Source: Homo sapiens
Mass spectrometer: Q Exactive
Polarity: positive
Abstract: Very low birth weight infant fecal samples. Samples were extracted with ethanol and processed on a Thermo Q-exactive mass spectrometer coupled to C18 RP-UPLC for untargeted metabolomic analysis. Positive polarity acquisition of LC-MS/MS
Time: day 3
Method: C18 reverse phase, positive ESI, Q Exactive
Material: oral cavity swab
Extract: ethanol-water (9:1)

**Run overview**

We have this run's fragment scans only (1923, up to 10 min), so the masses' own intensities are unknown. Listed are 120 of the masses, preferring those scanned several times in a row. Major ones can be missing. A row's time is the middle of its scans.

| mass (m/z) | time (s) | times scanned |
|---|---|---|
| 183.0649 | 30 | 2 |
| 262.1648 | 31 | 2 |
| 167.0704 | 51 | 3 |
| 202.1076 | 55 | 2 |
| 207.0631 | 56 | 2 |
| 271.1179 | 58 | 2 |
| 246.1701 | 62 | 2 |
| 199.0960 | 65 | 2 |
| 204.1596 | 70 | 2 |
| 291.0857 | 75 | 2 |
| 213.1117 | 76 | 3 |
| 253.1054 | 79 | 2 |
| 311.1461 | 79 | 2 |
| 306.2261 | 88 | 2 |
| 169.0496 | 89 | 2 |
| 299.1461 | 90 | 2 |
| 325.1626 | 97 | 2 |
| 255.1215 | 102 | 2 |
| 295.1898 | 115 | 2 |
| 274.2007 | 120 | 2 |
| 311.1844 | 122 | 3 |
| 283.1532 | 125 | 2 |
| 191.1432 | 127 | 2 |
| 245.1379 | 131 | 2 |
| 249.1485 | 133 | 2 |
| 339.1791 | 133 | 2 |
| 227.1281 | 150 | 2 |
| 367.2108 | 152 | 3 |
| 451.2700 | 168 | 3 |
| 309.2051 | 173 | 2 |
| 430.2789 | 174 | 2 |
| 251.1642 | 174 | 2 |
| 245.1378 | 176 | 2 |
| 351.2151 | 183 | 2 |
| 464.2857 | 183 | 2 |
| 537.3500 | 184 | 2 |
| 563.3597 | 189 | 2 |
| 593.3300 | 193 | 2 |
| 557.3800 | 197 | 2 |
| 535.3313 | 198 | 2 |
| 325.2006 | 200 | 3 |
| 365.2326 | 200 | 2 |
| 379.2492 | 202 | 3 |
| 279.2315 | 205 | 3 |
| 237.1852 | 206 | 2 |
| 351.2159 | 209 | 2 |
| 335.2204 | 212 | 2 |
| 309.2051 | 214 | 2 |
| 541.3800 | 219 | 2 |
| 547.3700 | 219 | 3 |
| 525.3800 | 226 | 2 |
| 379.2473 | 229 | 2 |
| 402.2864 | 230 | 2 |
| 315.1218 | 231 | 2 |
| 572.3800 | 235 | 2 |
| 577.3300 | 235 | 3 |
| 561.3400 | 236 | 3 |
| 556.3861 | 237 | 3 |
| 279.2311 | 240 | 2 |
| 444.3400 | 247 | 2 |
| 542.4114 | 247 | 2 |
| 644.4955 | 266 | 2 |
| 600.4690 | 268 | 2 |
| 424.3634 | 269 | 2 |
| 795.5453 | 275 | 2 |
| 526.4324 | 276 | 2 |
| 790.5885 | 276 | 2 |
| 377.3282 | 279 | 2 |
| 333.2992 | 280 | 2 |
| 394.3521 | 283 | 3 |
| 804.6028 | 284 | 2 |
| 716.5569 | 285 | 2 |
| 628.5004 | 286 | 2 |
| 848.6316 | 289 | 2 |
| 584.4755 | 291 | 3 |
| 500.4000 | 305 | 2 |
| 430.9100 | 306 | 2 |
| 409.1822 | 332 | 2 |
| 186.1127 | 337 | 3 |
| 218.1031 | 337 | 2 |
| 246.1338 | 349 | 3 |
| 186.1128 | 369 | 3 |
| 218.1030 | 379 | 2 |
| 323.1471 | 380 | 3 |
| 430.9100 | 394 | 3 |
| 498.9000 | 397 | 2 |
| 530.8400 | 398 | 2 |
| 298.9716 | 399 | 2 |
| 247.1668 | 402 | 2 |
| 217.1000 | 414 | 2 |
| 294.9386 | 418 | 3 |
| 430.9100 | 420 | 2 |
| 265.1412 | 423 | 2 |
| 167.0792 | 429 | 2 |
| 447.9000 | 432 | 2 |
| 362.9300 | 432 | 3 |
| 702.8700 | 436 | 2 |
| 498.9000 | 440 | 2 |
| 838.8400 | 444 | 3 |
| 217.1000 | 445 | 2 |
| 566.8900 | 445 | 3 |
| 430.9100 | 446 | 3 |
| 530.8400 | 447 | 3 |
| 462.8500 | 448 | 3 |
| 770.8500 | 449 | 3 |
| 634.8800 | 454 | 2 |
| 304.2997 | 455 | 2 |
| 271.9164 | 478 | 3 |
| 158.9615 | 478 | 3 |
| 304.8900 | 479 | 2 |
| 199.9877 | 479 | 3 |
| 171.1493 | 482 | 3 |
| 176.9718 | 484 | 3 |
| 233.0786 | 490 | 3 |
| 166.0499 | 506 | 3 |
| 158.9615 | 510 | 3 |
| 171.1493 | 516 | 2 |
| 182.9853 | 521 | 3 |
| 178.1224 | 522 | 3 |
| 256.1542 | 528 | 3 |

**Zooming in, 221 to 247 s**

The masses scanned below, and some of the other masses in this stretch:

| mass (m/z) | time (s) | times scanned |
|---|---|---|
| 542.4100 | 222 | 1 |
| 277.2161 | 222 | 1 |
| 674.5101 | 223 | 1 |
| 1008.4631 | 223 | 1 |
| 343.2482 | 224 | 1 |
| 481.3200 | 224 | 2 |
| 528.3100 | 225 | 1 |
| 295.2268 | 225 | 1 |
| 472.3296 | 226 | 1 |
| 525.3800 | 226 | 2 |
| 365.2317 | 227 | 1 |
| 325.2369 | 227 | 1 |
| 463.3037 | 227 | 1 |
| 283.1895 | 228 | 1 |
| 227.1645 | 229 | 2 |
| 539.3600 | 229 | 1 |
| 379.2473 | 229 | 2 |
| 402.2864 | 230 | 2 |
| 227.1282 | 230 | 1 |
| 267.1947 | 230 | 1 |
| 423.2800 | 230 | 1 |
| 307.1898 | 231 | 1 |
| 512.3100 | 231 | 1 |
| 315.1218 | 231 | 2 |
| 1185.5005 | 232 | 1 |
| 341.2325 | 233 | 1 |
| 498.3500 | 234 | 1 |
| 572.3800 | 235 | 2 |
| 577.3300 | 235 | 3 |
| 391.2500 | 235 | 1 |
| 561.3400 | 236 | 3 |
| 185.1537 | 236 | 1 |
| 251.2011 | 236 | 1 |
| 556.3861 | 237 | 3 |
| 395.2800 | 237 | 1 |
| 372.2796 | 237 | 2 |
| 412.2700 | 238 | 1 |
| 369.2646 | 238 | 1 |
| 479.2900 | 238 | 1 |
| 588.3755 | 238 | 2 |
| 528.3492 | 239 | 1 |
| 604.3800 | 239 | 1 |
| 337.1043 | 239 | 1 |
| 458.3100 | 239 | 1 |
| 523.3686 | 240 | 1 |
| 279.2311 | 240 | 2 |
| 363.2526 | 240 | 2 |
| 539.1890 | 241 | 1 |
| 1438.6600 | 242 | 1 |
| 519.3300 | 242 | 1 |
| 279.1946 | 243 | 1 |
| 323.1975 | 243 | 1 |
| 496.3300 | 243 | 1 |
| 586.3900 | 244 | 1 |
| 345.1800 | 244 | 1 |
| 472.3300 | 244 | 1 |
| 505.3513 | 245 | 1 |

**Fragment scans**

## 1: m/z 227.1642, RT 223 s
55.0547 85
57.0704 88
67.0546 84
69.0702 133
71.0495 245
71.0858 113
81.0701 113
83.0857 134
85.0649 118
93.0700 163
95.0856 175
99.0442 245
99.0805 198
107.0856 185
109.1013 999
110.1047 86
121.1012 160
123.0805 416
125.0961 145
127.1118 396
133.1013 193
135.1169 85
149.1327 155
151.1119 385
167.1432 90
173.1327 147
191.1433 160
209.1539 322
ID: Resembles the [M+H]+ spectrum of 7-methylidene-10-oxo-4-propan-2-ylundec-5-enoic acid (C=C(C=CC(CCC(=O)O)C(C)C)CCC(C)=O, m/z 253.1798); the precursor differs by -C2H2. Ion C13H23O3+, neutral C13H22O3. Treat the relationship as a lead only.
Annotated peaks: m/z 209.1539 C13H21O2+ (loss of H2O); m/z 191.1433 C13H19O+ (loss of 2 H2O); m/z 173.1327 C13H17+ (loss of 3 H2O); m/z 167.1432 C11H19O+ (loss of C2H4O2); m/z 151.1119 C10H15O+ (loss of C3H8O2); m/z 149.1327 C11H17+ (loss of C2H6O3); m/z 135.1169 C10H15+ (loss of C3H8O3); m/z 133.1013 C10H13+; m/z 127.1118 C8H15O+ (loss of C5H8O2); m/z 109.1013 C8H13+ (loss of C5H10O3); m/z 107.0856 C8H11+ (loss of C5H12O3); m/z 99.0442 C5H7O2+ (loss of C8H16O); m/z 95.0856 C7H11+ (loss of C6H12O3); m/z 93.0700 C7H9+ (loss of C6H14O3); m/z 85.0649 C5H9O+ (loss of C8H14O2); m/z 83.0857 C6H11+ (loss of C7H12O3); m/z 81.0701 C6H9+ (loss of C7H14O3); m/z 71.0495 C4H7O+ (loss of C9H16O2); m/z 69.0702 C5H9+ (loss of C8H14O3); m/z 67.0546 C5H7+ (loss of C8H16O3); m/z 57.0704 C4H9+ (loss of C9H14O3); m/z 55.0547 C4H7+ (loss of C9H16O3)

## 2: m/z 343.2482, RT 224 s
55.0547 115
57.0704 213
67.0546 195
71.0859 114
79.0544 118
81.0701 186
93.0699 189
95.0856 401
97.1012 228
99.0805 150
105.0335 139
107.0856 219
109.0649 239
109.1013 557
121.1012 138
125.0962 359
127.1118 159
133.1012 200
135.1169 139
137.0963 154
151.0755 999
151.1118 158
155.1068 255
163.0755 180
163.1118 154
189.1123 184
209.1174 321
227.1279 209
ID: The ion is C19H35O5+. Estimated probability 1.00.
Annotated peaks: m/z 227.1279 C12H19O4+ (loss of C7H16O); m/z 189.1123 C9H17O4+ (loss of C10H18O); m/z 163.1118 C11H15O+; m/z 163.0755 C10H11O2+; m/z 155.1068 C9H15O2+ (loss of C10H20O3); m/z 151.1118 C10H15O+ (loss of C9H20O4); m/z 151.0755 C9H11O2+; m/z 137.0963 C9H13O+; m/z 135.1169 C10H15+; m/z 133.1012 C10H13+; m/z 127.1118 C8H15O+; m/z 109.1013 C8H13+; m/z 109.0649 C7H9O+; m/z 107.0856 C8H11+; m/z 105.0335 C7H5O+; m/z 99.0805 C6H11O+; m/z 97.1012 C7H13+; m/z 95.0856 C7H11+; m/z 93.0699 C7H9+; m/z 81.0701 C6H9+; m/z 79.0544 C6H7+; m/z 71.0859 C5H11+; m/z 67.0546 C5H7+; m/z 57.0704 C4H9+; m/z 55.0547 C4H7+

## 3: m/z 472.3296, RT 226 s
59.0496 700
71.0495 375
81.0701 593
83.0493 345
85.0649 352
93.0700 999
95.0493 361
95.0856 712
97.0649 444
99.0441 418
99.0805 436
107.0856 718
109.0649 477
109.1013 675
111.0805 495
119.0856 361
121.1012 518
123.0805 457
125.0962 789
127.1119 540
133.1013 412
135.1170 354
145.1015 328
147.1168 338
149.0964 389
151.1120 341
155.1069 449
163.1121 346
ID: Level 4: C25H42O7 | [M+NH4]+.
Annotated peaks: m/z 163.1121 C11H15O+; m/z 155.1069 C9H15O2+; m/z 151.1120 C10H15O+; m/z 147.1168 C11H15+; m/z 145.1015 C11H13+; m/z 135.1170 C10H15+; m/z 133.1013 C10H13+; m/z 127.1119 C8H15O+; m/z 119.0856 C9H11+; m/z 111.0805 C7H11O+; m/z 109.1013 C8H13+; m/z 109.0649 C7H9O+; m/z 107.0856 C8H11+; m/z 99.0805 C6H11O+; m/z 99.0441 C5H7O2+; m/z 97.0649 C6H9O+; m/z 95.0856 C7H11+; m/z 95.0493 C6H7O+; m/z 93.0700 C7H9+; m/z 85.0649 C5H9O+; m/z 83.0493 C5H7O+; m/z 81.0701 C6H9+; m/z 71.0495 C4H7O+; m/z 59.0496 C3H7O+

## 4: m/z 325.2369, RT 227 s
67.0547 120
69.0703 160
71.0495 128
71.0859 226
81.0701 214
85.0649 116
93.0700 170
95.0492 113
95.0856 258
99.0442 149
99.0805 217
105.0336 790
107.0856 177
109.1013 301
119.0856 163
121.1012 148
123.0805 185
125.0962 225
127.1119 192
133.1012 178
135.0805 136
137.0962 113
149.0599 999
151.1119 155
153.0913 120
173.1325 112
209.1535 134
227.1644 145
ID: Likely formula C19H32O4 ([M+H]+, ion C19H33O4+). Estimated probability 0.98.
Annotated peaks: m/z 227.1644 C13H23O3+ (loss of C6H10O); m/z 209.1535 C13H21O2+ (loss of C6H12O2); m/z 173.1325 C13H17+; m/z 153.0913 C9H13O2+ (loss of C10H20O2); m/z 151.1119 C10H15O+ (loss of C9H18O3); m/z 149.0599 C9H9O2+; m/z 137.0962 C9H13O+ (loss of C10H20O3); m/z 133.1012 C10H13+ (loss of C9H20O4); m/z 127.1119 C8H15O+ (loss of C11H18O3); m/z 119.0856 C9H11+; m/z 109.1013 C8H13+; m/z 107.0856 C8H11+; m/z 105.0336 C7H5O+; m/z 99.0805 C6H11O+; m/z 99.0442 C5H7O2+; m/z 95.0856 C7H11+; m/z 95.0492 C6H7O+; m/z 93.0700 C7H9+; m/z 85.0649 C5H9O+; m/z 81.0701 C6H9+; m/z 71.0859 C5H11+; m/z 71.0495 C4H7O+; m/z 69.0703 C5H9+; m/z 67.0547 C5H7+

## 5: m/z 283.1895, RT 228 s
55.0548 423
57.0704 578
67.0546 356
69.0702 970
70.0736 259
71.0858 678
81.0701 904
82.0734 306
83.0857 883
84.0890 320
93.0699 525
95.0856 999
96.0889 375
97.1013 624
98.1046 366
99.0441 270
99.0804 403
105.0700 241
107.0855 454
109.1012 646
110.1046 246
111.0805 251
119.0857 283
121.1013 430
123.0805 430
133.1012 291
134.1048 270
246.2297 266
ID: The ion is C16H27O4+. Estimated probability 0.99.
Annotated peaks: m/z 133.1012 C10H13+ (loss of C6H14O4); m/z 119.0857 C9H11+ (loss of C7H16O4); m/z 111.0805 C7H11O+ (loss of C9H16O3); m/z 109.1012 C8H13+ (loss of C8H14O4); m/z 107.0855 C8H11+ (loss of C8H16O4); m/z 105.0700 C8H9+ (loss of C8H18O4); m/z 99.0804 C6H11O+ (loss of C10H16O3); m/z 99.0441 C5H7O2+ (loss of C11H20O2); m/z 97.1013 C7H13+ (loss of C9H14O4); m/z 95.0856 C7H11+ (loss of C9H16O4); m/z 93.0699 C7H9+ (loss of C9H18O4); m/z 83.0857 C6H11+; m/z 81.0701 C6H9+; m/z 71.0858 C5H11+; m/z 69.0702 C5H9+; m/z 67.0546 C5H7+; m/z 57.0704 C4H9+; m/z 55.0548 C4H7+

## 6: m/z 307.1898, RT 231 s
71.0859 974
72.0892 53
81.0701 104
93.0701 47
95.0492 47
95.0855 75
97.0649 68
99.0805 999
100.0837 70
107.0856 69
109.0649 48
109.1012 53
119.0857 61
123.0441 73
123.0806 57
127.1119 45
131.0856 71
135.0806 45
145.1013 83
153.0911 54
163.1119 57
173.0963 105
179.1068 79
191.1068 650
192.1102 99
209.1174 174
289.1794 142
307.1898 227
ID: The ion is C18H27O4+. Estimated probability 1.00.
Annotated peaks: m/z 307.1898 C18H27O4+ precursor; m/z 289.1794 C18H25O3+ (loss of H2O); m/z 209.1174 C12H17O3+ (loss of C6H10O); m/z 191.1068 C12H15O2+ (loss of C6H12O2); m/z 179.1068 C11H15O2+ (loss of C7H12O2); m/z 173.0963 C12H13O+ (loss of C6H14O3); m/z 163.1119 C11H15O+ (loss of C7H12O3); m/z 153.0911 C9H13O2+ (loss of C9H14O2); m/z 145.1013 C11H13+ (loss of C7H14O4); m/z 131.0856 C10H11+ (loss of C8H16O4); m/z 127.1119 C8H15O+ (loss of C10H12O3); m/z 123.0441 C7H7O2+ (loss of C11H20O2); m/z 119.0857 C9H11+ (loss of C9H16O4); m/z 109.1012 C8H13+ (loss of C10H14O4); m/z 109.0649 C7H9O+ (loss of C11H18O3); m/z 107.0856 C8H11+; m/z 99.0805 C6H11O+; m/z 97.0649 C6H9O+; m/z 95.0855 C7H11+; m/z 95.0492 C6H7O+; m/z 93.0701 C7H9+; m/z 81.0701 C6H9+; m/z 71.0859 C5H11+

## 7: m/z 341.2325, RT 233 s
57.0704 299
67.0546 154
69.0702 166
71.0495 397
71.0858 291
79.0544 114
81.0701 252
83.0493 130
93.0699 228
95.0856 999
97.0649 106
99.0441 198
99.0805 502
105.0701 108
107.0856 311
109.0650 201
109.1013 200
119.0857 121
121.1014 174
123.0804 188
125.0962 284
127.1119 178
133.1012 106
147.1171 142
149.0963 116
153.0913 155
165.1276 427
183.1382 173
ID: The ion is C19H33O5+. Estimated probability 0.98.
Annotated peaks: m/z 183.1382 C11H19O2+ (loss of C8H14O3); m/z 165.1276 C11H17O+ (loss of C8H16O4); m/z 153.0913 C9H13O2+ (loss of C10H20O3); m/z 147.1171 C11H15+ (loss of C8H18O5); m/z 133.1012 C10H13+; m/z 127.1119 C8H15O+; m/z 119.0857 C9H11+; m/z 109.1013 C8H13+; m/z 109.0650 C7H9O+; m/z 107.0856 C8H11+; m/z 105.0701 C8H9+; m/z 99.0805 C6H11O+; m/z 99.0441 C5H7O2+; m/z 97.0649 C6H9O+; m/z 95.0856 C7H11+; m/z 93.0699 C7H9+; m/z 83.0493 C5H7O+; m/z 81.0701 C6H9+; m/z 79.0544 C6H7+; m/z 71.0858 C5H11+; m/z 71.0495 C4H7O+; m/z 69.0702 C5H9+; m/z 67.0546 C5H7+; m/z 57.0704 C4H9+

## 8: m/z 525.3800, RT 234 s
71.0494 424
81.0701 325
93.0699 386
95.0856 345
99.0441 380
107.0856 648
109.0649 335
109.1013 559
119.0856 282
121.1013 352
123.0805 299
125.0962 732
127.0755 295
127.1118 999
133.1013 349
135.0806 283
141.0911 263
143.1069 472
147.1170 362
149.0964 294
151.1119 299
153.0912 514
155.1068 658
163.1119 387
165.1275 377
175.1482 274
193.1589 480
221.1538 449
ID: Likely formula C30H52O7 ([M+H]+, ion C30H53O7+). Estimated probability 0.91. Likely class: Prenol lipids.
Annotated peaks: m/z 221.1538 C14H21O2+; m/z 193.1589 C13H21O+; m/z 175.1482 C13H19+; m/z 165.1275 C11H17O+; m/z 163.1119 C11H15O+; m/z 155.1068 C9H15O2+; m/z 153.0912 C9H13O2+; m/z 151.1119 C10H15O+; m/z 147.1170 C11H15+; m/z 143.1069 C8H15O2+; m/z 141.0911 C8H13O2+; m/z 133.1013 C10H13+; m/z 127.1118 C8H15O+; m/z 127.0755 C7H11O2+; m/z 119.0856 C9H11+; m/z 109.1013 C8H13+; m/z 109.0649 C7H9O+; m/z 107.0856 C8H11+; m/z 99.0441 C5H7O2+; m/z 95.0856 C7H11+; m/z 93.0699 C7H9+; m/z 81.0701 C6H9+; m/z 71.0494 C4H7O+

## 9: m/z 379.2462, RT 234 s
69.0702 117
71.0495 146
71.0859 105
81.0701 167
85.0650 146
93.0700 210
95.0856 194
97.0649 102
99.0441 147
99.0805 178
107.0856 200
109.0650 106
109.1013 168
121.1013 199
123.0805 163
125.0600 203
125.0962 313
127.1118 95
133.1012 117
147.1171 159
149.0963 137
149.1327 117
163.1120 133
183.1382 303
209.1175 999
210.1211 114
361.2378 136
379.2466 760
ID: The ion is C22H35O5+. Estimated probability 1.00.
Annotated peaks: m/z 379.2466 C22H35O5+ precursor; m/z 361.2378 C22H33O4+ (loss of H2O); m/z 209.1175 C12H17O3+ (loss of C10H18O2); m/z 183.1382 C11H19O2+ (loss of C11H16O3); m/z 163.1120 C11H15O+; m/z 149.1327 C11H17+; m/z 147.1171 C11H15+; m/z 133.1012 C10H13+; m/z 127.1118 C8H15O+; m/z 125.0600 C7H9O2+; m/z 109.1013 C8H13+; m/z 109.0650 C7H9O+; m/z 107.0856 C8H11+; m/z 99.0805 C6H11O+; m/z 99.0441 C5H7O2+; m/z 97.0649 C6H9O+; m/z 95.0856 C7H11+; m/z 93.0700 C7H9+; m/z 85.0650 C5H9O+; m/z 81.0701 C6H9+; m/z 71.0859 C5H11+; m/z 71.0495 C4H7O+; m/z 69.0702 C5H9+

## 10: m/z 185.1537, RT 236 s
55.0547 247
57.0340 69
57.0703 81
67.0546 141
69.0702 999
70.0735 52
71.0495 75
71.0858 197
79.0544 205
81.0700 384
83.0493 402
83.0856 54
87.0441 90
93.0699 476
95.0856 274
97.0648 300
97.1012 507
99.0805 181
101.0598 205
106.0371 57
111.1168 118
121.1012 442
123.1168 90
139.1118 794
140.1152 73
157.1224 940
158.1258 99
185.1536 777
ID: The ion is C11H21O2+. Estimated probability 0.99.
Annotated peaks: m/z 185.1536 C11H21O2+ precursor; m/z 157.1224 C9H17O2+ (loss of C2H4); m/z 139.1118 C9H15O+ (loss of C2H6O); m/z 123.1168 C9H15+ (loss of C2H6O2); m/z 111.1168 C8H15+ (loss of C3H6O2); m/z 101.0598 C5H9O2+ (loss of C6H12); m/z 99.0805 C6H11O+ (loss of C5H10O); m/z 97.1012 C7H13+ (loss of C4H8O2); m/z 97.0648 C6H9O+ (loss of C5H12O); m/z 95.0856 C7H11+ (loss of C4H10O2); m/z 93.0699 C7H9+; m/z 87.0441 C4H7O2+ (loss of C7H14); m/z 83.0856 C6H11+ (loss of C5H10O2); m/z 83.0493 C5H7O+ (loss of C6H14O); m/z 81.0700 C6H9+ (loss of C5H12O2); m/z 79.0544 C6H7+; m/z 71.0858 C5H11+ (loss of C6H10O2); m/z 71.0495 C4H7O+ (loss of C7H14O); m/z 69.0702 C5H9+ (loss of C6H12O2); m/z 67.0546 C5H7+ (loss of C6H14O2); m/z 57.0703 C4H9+ (loss of C7H12O2); m/z 57.0340 C3H5O+ (loss of C8H16O); m/z 55.0547 C4H7+ (loss of C7H14O2)

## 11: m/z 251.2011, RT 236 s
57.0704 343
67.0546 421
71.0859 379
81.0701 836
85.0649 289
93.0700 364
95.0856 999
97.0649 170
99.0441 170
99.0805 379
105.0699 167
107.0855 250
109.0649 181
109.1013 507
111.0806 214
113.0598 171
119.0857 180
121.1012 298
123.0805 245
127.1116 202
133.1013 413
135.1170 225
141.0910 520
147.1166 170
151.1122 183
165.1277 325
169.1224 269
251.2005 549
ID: The ion is C16H27O2+. Estimated probability 1.00.
Annotated peaks: m/z 251.2005 C16H27O2+ precursor; m/z 169.1224 C10H17O2+ (loss of C6H10); m/z 165.1277 C11H17O+ (loss of C5H10O); m/z 151.1122 C10H15O+ (loss of C6H12O); m/z 147.1166 C11H15+ (loss of C5H12O2); m/z 141.0910 C8H13O2+ (loss of C8H14); m/z 135.1170 C10H15+ (loss of C6H12O2); m/z 133.1013 C10H13+ (loss of C6H14O2); m/z 127.1116 C8H15O+ (loss of C8H12O); m/z 119.0857 C9H11+ (loss of C7H16O2); m/z 113.0598 C6H9O2+ (loss of C10H18); m/z 111.0806 C7H11O+ (loss of C9H16O); m/z 109.1013 C8H13+ (loss of C8H14O2); m/z 109.0649 C7H9O+ (loss of C9H18O); m/z 107.0855 C8H11+ (loss of C8H16O2); m/z 105.0699 C8H9+ (loss of C8H18O2); m/z 99.0805 C6H11O+ (loss of C10H16O); m/z 99.0441 C5H7O2+ (loss of C11H20); m/z 97.0649 C6H9O+ (loss of C10H18O); m/z 95.0856 C7H11+ (loss of C9H16O2); m/z 93.0700 C7H9+ (loss of C9H18O2); m/z 85.0649 C5H9O+ (loss of C11H18O); m/z 81.0701 C6H9+ (loss of C10H18O2); m/z 71.0859 C5H11+ (loss of C11H16O2); m/z 67.0546 C5H7+ (loss of C11H20O2); m/z 57.0704 C4H9+ (loss of C12H18O2)

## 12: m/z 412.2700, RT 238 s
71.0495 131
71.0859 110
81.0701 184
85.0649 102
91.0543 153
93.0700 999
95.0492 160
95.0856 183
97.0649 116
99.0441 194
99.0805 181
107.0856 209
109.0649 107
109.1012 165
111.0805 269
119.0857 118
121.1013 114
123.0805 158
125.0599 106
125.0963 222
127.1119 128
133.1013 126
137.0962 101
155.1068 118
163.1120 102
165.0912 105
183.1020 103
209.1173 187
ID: Best formula C22H34O6 as [M+NH4]+; not identified further.
Annotated peaks: m/z 209.1173 C12H17O3+; m/z 183.1020 C10H15O3+; m/z 165.0912 C10H13O2+; m/z 163.1120 C11H15O+; m/z 155.1068 C9H15O2+; m/z 137.0962 C9H13O+; m/z 133.1013 C10H13+; m/z 127.1119 C8H15O+; m/z 125.0599 C7H9O2+; m/z 119.0857 C9H11+; m/z 111.0805 C7H11O+; m/z 109.1012 C8H13+; m/z 109.0649 C7H9O+; m/z 107.0856 C8H11+; m/z 99.0805 C6H11O+; m/z 99.0441 C5H7O2+; m/z 97.0649 C6H9O+; m/z 95.0856 C7H11+; m/z 95.0492 C6H7O+; m/z 93.0700 C7H9+; m/z 91.0543 C7H7+; m/z 85.0649 C5H9O+; m/z 81.0701 C6H9+; m/z 71.0859 C5H11+; m/z 71.0495 C4H7O+

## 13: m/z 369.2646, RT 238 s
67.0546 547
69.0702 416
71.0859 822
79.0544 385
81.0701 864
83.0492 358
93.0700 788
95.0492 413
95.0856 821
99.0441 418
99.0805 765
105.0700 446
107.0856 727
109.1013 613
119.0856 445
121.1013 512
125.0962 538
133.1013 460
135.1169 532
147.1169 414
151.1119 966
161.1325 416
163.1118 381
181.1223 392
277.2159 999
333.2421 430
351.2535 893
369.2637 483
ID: Best ion formula, uncertain: C21H37O5+. Estimated probability 0.61.
Annotated peaks: m/z 369.2637 C21H37O5+ precursor; m/z 351.2535 C21H35O4+ (loss of H2O); m/z 333.2421 C21H33O3+ (loss of 2 H2O); m/z 277.2159 C18H29O2+ (loss of C3H8O3); m/z 181.1223 C11H17O2+ (loss of C10H20O3); m/z 163.1118 C11H15O+; m/z 161.1325 C12H17+; m/z 151.1119 C10H15O+; m/z 147.1169 C11H15+; m/z 135.1169 C10H15+; m/z 133.1013 C10H13+; m/z 119.0856 C9H11+; m/z 109.1013 C8H13+; m/z 107.0856 C8H11+; m/z 105.0700 C8H9+; m/z 99.0805 C6H11O+; m/z 99.0441 C5H7O2+; m/z 95.0856 C7H11+; m/z 95.0492 C6H7O+; m/z 93.0700 C7H9+; m/z 83.0492 C5H7O+; m/z 81.0701 C6H9+; m/z 79.0544 C6H7+; m/z 71.0859 C5H11+; m/z 69.0702 C5H9+; m/z 67.0546 C5H7+

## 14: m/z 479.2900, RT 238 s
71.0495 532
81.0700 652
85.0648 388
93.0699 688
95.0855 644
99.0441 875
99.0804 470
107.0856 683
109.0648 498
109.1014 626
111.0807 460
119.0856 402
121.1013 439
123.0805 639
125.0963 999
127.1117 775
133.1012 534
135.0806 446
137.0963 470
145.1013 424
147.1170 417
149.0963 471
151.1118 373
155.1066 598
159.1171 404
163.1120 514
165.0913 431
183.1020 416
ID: Low-mass fragments fit 163.1120 C11H15O+, 159.1171 C12H15+, 155.1066 C9H15O2+, 151.1118 C10H15O+, 147.1170 C11H15+, 145.1013 C11H13+, 137.0963 C9H13O+, 133.1012 C10H13+, 127.1117 C8H15O+, 119.0856 C9H11+, 111.0807 C7H11O+, 109.1014 C8H13+, 109.0648 C7H9O+, 107.0856 C8H11+, 99.0804 C6H11O+, 99.0441 C5H7O2+, 95.0855 C7H11+, 93.0699 C7H9+, 85.0648 C5H9O+, 81.0700 C6H9+, 71.0495 C4H7O+.

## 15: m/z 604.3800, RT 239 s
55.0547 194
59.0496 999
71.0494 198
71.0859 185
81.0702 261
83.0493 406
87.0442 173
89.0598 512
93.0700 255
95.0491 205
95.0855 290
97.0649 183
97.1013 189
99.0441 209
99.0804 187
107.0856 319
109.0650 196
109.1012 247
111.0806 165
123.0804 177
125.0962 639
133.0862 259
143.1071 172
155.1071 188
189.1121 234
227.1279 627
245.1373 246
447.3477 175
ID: Low-mass fragments fit 155.1071 C9H15O2+, 143.1071 C8H15O2+, 133.0862 C6H13O3+, 111.0806 C7H11O+, 109.1012 C8H13+, 109.0650 C7H9O+, 107.0856 C8H11+, 99.0804 C6H11O+, 99.0441 C5H7O2+, 97.1013 C7H13+, 97.0649 C6H9O+, 95.0855 C7H11+, 95.0491 C6H7O+, 93.0700 C7H9+, 89.0598 C4H9O2+, 87.0442 C4H7O2+, 83.0493 C5H7O+, 81.0702 C6H9+, 71.0859 C5H11+, 71.0494 C4H7O+, 59.0496 C3H7O+, 55.0547 C4H7+.

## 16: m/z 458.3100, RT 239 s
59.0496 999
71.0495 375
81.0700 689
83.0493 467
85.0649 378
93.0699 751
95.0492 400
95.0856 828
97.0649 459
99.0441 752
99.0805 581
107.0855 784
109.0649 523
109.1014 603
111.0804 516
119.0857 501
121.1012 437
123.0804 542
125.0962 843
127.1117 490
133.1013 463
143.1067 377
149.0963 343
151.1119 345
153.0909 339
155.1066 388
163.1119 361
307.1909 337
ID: Likely formula C24H40O7 ([M+NH4]+, ion C24H44NO7+). This scan alone may not settle the call. Estimated probability 0.73.
Annotated peaks: m/z 163.1119 C11H15O+; m/z 155.1066 C9H15O2+; m/z 153.0909 C9H13O2+; m/z 151.1119 C10H15O+; m/z 143.1067 C8H15O2+; m/z 133.1013 C10H13+; m/z 127.1117 C8H15O+; m/z 119.0857 C9H11+; m/z 111.0804 C7H11O+; m/z 109.1014 C8H13+; m/z 109.0649 C7H9O+; m/z 107.0855 C8H11+; m/z 99.0805 C6H11O+; m/z 99.0441 C5H7O2+; m/z 97.0649 C6H9O+; m/z 95.0856 C7H11+; m/z 95.0492 C6H7O+; m/z 93.0699 C7H9+; m/z 85.0649 C5H9O+; m/z 83.0493 C5H7O+; m/z 81.0700 C6H9+; m/z 71.0495 C4H7O+; m/z 59.0496 C3H7O+

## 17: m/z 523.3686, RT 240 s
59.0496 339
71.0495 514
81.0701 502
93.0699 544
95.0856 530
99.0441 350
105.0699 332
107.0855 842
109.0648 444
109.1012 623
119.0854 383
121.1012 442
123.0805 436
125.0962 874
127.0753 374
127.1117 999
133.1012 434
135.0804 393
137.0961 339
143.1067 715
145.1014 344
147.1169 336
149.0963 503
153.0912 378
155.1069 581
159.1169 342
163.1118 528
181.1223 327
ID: Low-mass fragments fit 163.1118 C11H15O+, 159.1169 C12H15+, 155.1069 C9H15O2+, 147.1169 C11H15+, 145.1014 C11H13+, 143.1067 C8H15O2+, 137.0961 C9H13O+, 133.1012 C10H13+, 127.1117 C8H15O+, 127.0753 C7H11O2+, 119.0854 C9H11+, 109.1012 C8H13+, 109.0648 C7H9O+, 107.0855 C8H11+, 105.0699 C8H9+, 99.0441 C5H7O2+, 95.0856 C7H11+, 93.0699 C7H9+, 81.0701 C6H9+, 71.0495 C4H7O+, 59.0496 C3H7O+.

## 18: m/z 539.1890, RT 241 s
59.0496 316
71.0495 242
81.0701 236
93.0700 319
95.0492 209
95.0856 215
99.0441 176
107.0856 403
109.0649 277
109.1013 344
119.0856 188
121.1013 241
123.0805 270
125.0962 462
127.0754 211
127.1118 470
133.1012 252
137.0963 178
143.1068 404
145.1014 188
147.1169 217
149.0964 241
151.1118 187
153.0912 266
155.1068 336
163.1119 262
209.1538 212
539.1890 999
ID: Likely formula C27H32O10 ([M+Na]+, ion C27H32NaO10+). Estimated probability 0.90. Likely class: Benzene and substituted derivatives. This ion alone may not settle the call.
Annotated peaks: m/z 539.1890 C27H32NaO10+ precursor; m/z 209.1538 C13H21O2+; m/z 163.1119 C11H15O+; m/z 155.1068 C9H15O2+; m/z 153.0912 C9H13O2+; m/z 151.1118 C10H15O+; m/z 147.1169 C11H15+; m/z 145.1014 C11H13+; m/z 143.1068 C8H15O2+; m/z 137.0963 C9H13O+; m/z 133.1012 C10H13+; m/z 127.1118 C8H15O+; m/z 127.0754 C7H11O2+; m/z 119.0856 C9H11+; m/z 109.1013 C8H13+; m/z 109.0649 C7H9O+; m/z 107.0856 C8H11+; m/z 99.0441 C5H7O2+; m/z 95.0856 C7H11+; m/z 95.0492 C6H7O+; m/z 93.0700 C7H9+; m/z 81.0701 C6H9+; m/z 71.0495 C4H7O+; m/z 59.0496 C3H7O+

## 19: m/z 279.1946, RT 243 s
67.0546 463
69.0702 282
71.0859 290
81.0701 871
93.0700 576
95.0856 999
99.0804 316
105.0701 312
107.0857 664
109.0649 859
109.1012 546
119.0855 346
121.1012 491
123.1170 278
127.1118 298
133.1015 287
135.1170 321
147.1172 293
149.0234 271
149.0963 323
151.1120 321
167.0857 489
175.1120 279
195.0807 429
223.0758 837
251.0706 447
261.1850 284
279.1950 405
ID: The ion is C17H27O3+. Estimated probability 0.99.
Annotated peaks: m/z 279.1950 C17H27O3+ precursor; m/z 261.1850 C17H25O2+ (loss of H2O); m/z 175.1120 C12H15O+ (loss of C5H12O2); m/z 151.1120 C10H15O+ (loss of C7H12O2); m/z 147.1172 C11H15+ (loss of C6H12O3); m/z 135.1170 C10H15+ (loss of C7H12O3); m/z 133.1015 C10H13+ (loss of C7H14O3); m/z 127.1118 C8H15O+ (loss of C9H12O2); m/z 123.1170 C9H15+ (loss of C8H12O3); m/z 119.0855 C9H11+ (loss of C8H16O3); m/z 109.1012 C8H13+ (loss of C9H14O3); m/z 109.0649 C7H9O+ (loss of C10H18O2); m/z 107.0857 C8H11+ (loss of C9H16O3); m/z 105.0701 C8H9+ (loss of C9H18O3); m/z 99.0804 C6H11O+ (loss of C11H16O2); m/z 95.0856 C7H11+ (loss of C10H16O3); m/z 93.0700 C7H9+ (loss of C10H18O3); m/z 81.0701 C6H9+ (loss of C11H18O3); m/z 71.0859 C5H11+; m/z 69.0702 C5H9+; m/z 67.0546 C5H7+

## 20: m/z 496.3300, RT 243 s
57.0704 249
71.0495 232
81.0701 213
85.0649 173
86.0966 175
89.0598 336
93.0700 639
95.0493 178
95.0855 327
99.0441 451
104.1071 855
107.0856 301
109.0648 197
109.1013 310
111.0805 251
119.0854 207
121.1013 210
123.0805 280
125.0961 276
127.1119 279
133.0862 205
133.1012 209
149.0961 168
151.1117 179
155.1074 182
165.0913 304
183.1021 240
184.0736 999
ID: Low-mass fragments fit 155.1074 C9H15O2+, 151.1117 C10H15O+, 133.1012 C10H13+, 133.0862 C6H13O3+, 127.1119 C8H15O+, 119.0854 C9H11+, 111.0805 C7H11O+, 109.1013 C8H13+, 109.0648 C7H9O+, 107.0856 C8H11+, 104.1071 C5H14NO+, 99.0441 C5H7O2+, 95.0855 C7H11+, 95.0493 C6H7O+, 93.0700 C7H9+, 89.0598 C4H9O2+, 86.0966 C5H12N+, 85.0649 C5H9O+, 81.0701 C6H9+, 71.0495 C4H7O+, 57.0704 C4H9+. Ranked ion formulas (unconfirmed): C24H50NO7S+ 0.21.

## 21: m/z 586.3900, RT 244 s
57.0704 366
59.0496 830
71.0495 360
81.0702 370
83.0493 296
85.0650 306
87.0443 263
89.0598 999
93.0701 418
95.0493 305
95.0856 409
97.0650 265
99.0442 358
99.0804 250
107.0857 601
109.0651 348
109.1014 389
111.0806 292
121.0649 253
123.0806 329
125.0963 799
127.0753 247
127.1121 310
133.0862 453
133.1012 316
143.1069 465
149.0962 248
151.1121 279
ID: Low-mass fragments fit 151.1121 C10H15O+, 143.1069 C8H15O2+, 133.1012 C10H13+, 133.0862 C6H13O3+, 127.1121 C8H15O+, 127.0753 C7H11O2+, 121.0649 C8H9O+, 111.0806 C7H11O+, 109.1014 C8H13+, 109.0651 C7H9O+, 107.0857 C8H11+, 99.0804 C6H11O+, 99.0442 C5H7O2+, 97.0650 C6H9O+, 95.0856 C7H11+, 95.0493 C6H7O+, 93.0701 C7H9+, 89.0598 C4H9O2+, 87.0443 C4H7O2+, 85.0650 C5H9O+, 83.0493 C5H7O+, 81.0702 C6H9+, 71.0495 C4H7O+, 59.0496 C3H7O+, 57.0704 C4H9+.

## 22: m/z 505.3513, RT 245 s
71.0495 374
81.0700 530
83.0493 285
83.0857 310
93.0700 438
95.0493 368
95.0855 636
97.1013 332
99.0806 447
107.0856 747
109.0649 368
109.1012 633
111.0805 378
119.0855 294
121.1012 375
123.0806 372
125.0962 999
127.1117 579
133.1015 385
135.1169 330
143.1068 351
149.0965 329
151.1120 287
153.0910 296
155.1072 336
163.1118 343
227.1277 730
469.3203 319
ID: Ranked ion formulas (unconfirmed): C30H49O6+ 0.64. Top candidate: [M+H]+ of C30H48O6. Assuming C30H49O6+: assigned ions: 227.1277 C12H19O4+, 163.1118 C11H15O+, 155.1072 C9H15O2+, 153.0910 C9H13O2+, 151.1120 C10H15O+, 143.1068 C8H15O2+, 135.1169 C10H15+, 133.1015 C10H13+, 127.1117 C8H15O+, 119.0855 C9H11+, 111.0805 C7H11O+, 109.1012 C8H13+, 109.0649 C7H9O+, 107.0856 C8H11+, 99.0806 C6H11O+, 97.1013 C7H13+, 95.0855 C7H11+, 95.0493 C6H7O+, 93.0700 C7H9+, 83.0857 C6H11+, 83.0493 C5H7O+, 81.0700 C6H9+, 71.0495 C4H7O+. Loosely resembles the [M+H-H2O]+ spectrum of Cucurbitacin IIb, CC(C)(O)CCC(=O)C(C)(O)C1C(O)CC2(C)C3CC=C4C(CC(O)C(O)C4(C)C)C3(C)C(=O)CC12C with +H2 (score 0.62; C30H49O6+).

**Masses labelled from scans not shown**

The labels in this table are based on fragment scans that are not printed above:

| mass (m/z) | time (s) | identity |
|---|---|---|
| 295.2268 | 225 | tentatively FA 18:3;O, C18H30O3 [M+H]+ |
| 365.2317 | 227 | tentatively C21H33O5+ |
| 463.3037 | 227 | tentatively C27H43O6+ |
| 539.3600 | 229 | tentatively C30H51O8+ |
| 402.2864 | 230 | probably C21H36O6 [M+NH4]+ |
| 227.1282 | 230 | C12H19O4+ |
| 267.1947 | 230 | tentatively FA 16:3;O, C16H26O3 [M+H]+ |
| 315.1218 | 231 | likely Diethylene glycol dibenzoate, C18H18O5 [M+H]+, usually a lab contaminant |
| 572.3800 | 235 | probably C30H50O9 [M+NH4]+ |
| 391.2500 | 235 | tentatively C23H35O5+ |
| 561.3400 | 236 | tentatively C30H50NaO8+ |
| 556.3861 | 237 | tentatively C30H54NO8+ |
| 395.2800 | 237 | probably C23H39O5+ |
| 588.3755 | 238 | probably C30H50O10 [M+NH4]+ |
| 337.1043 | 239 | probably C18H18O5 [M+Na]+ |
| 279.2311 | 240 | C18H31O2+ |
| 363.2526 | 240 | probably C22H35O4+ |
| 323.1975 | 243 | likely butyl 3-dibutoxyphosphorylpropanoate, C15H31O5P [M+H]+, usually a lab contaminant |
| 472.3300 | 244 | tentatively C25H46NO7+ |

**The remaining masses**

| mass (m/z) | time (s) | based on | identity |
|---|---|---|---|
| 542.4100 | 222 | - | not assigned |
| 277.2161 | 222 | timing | probably [M+H-H2O]+ of the molecule that gives 295.2268 (tentatively FA 18:3;O) |
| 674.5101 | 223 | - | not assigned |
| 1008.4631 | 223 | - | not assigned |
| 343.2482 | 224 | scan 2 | C19H35O5+ |
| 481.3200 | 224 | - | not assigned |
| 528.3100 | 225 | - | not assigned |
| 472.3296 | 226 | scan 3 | probably C25H42O7 [M+NH4]+ |
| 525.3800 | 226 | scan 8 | probably C30H52O7 [M+H]+ |
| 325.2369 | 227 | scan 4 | probably C19H32O4 [M+H]+ |
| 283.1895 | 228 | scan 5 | C16H27O4+ |
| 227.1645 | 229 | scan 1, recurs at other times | probably C13H22O3 [M+H]+ (perhaps background, or a peak's tail) |
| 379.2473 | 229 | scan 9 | C22H35O5+ |
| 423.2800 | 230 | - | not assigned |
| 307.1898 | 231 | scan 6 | C18H27O4+ |
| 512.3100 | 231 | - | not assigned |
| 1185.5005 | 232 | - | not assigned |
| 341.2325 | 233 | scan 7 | C19H33O5+ |
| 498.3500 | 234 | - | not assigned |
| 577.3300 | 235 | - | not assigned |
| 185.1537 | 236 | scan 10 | C11H21O2+ |
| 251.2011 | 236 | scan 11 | C16H27O2+ |
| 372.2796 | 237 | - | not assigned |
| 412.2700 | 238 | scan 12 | probably C22H34O6 [M+NH4]+ |
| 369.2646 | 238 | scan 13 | tentatively C21H37O5+ |
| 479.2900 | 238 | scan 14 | not assigned |
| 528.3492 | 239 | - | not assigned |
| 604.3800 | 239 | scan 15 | not assigned |
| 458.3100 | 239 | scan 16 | probably C24H40O7 [M+NH4]+ |
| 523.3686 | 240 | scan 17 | not assigned |
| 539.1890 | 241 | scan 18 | probably C27H32O10 [M+Na]+ |
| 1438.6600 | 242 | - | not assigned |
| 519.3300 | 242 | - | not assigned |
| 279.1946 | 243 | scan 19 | C17H27O3+ |
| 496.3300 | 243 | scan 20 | not assigned |
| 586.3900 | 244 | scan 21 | not assigned |
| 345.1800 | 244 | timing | probably [M+Na]+ of the molecule that gives 323.1975 (likely butyl 3-dibutoxyphosphorylpropanoate), usually a lab contaminant |
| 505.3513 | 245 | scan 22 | not assigned |

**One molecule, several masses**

- At 225 s, 2 masses probably come from one molecule, tentatively FA 18:3;O (C18H30O3): 295.2268 [M+H]+ and 277.2161 [M+H-H2O]+.
- At 243 s, 2 masses probably come from one molecule, likely butyl 3-dibutoxyphosphorylpropanoate (C15H31O5P), usually a lab contaminant: 323.1975 [M+H]+ and 345.1800 [M+Na]+.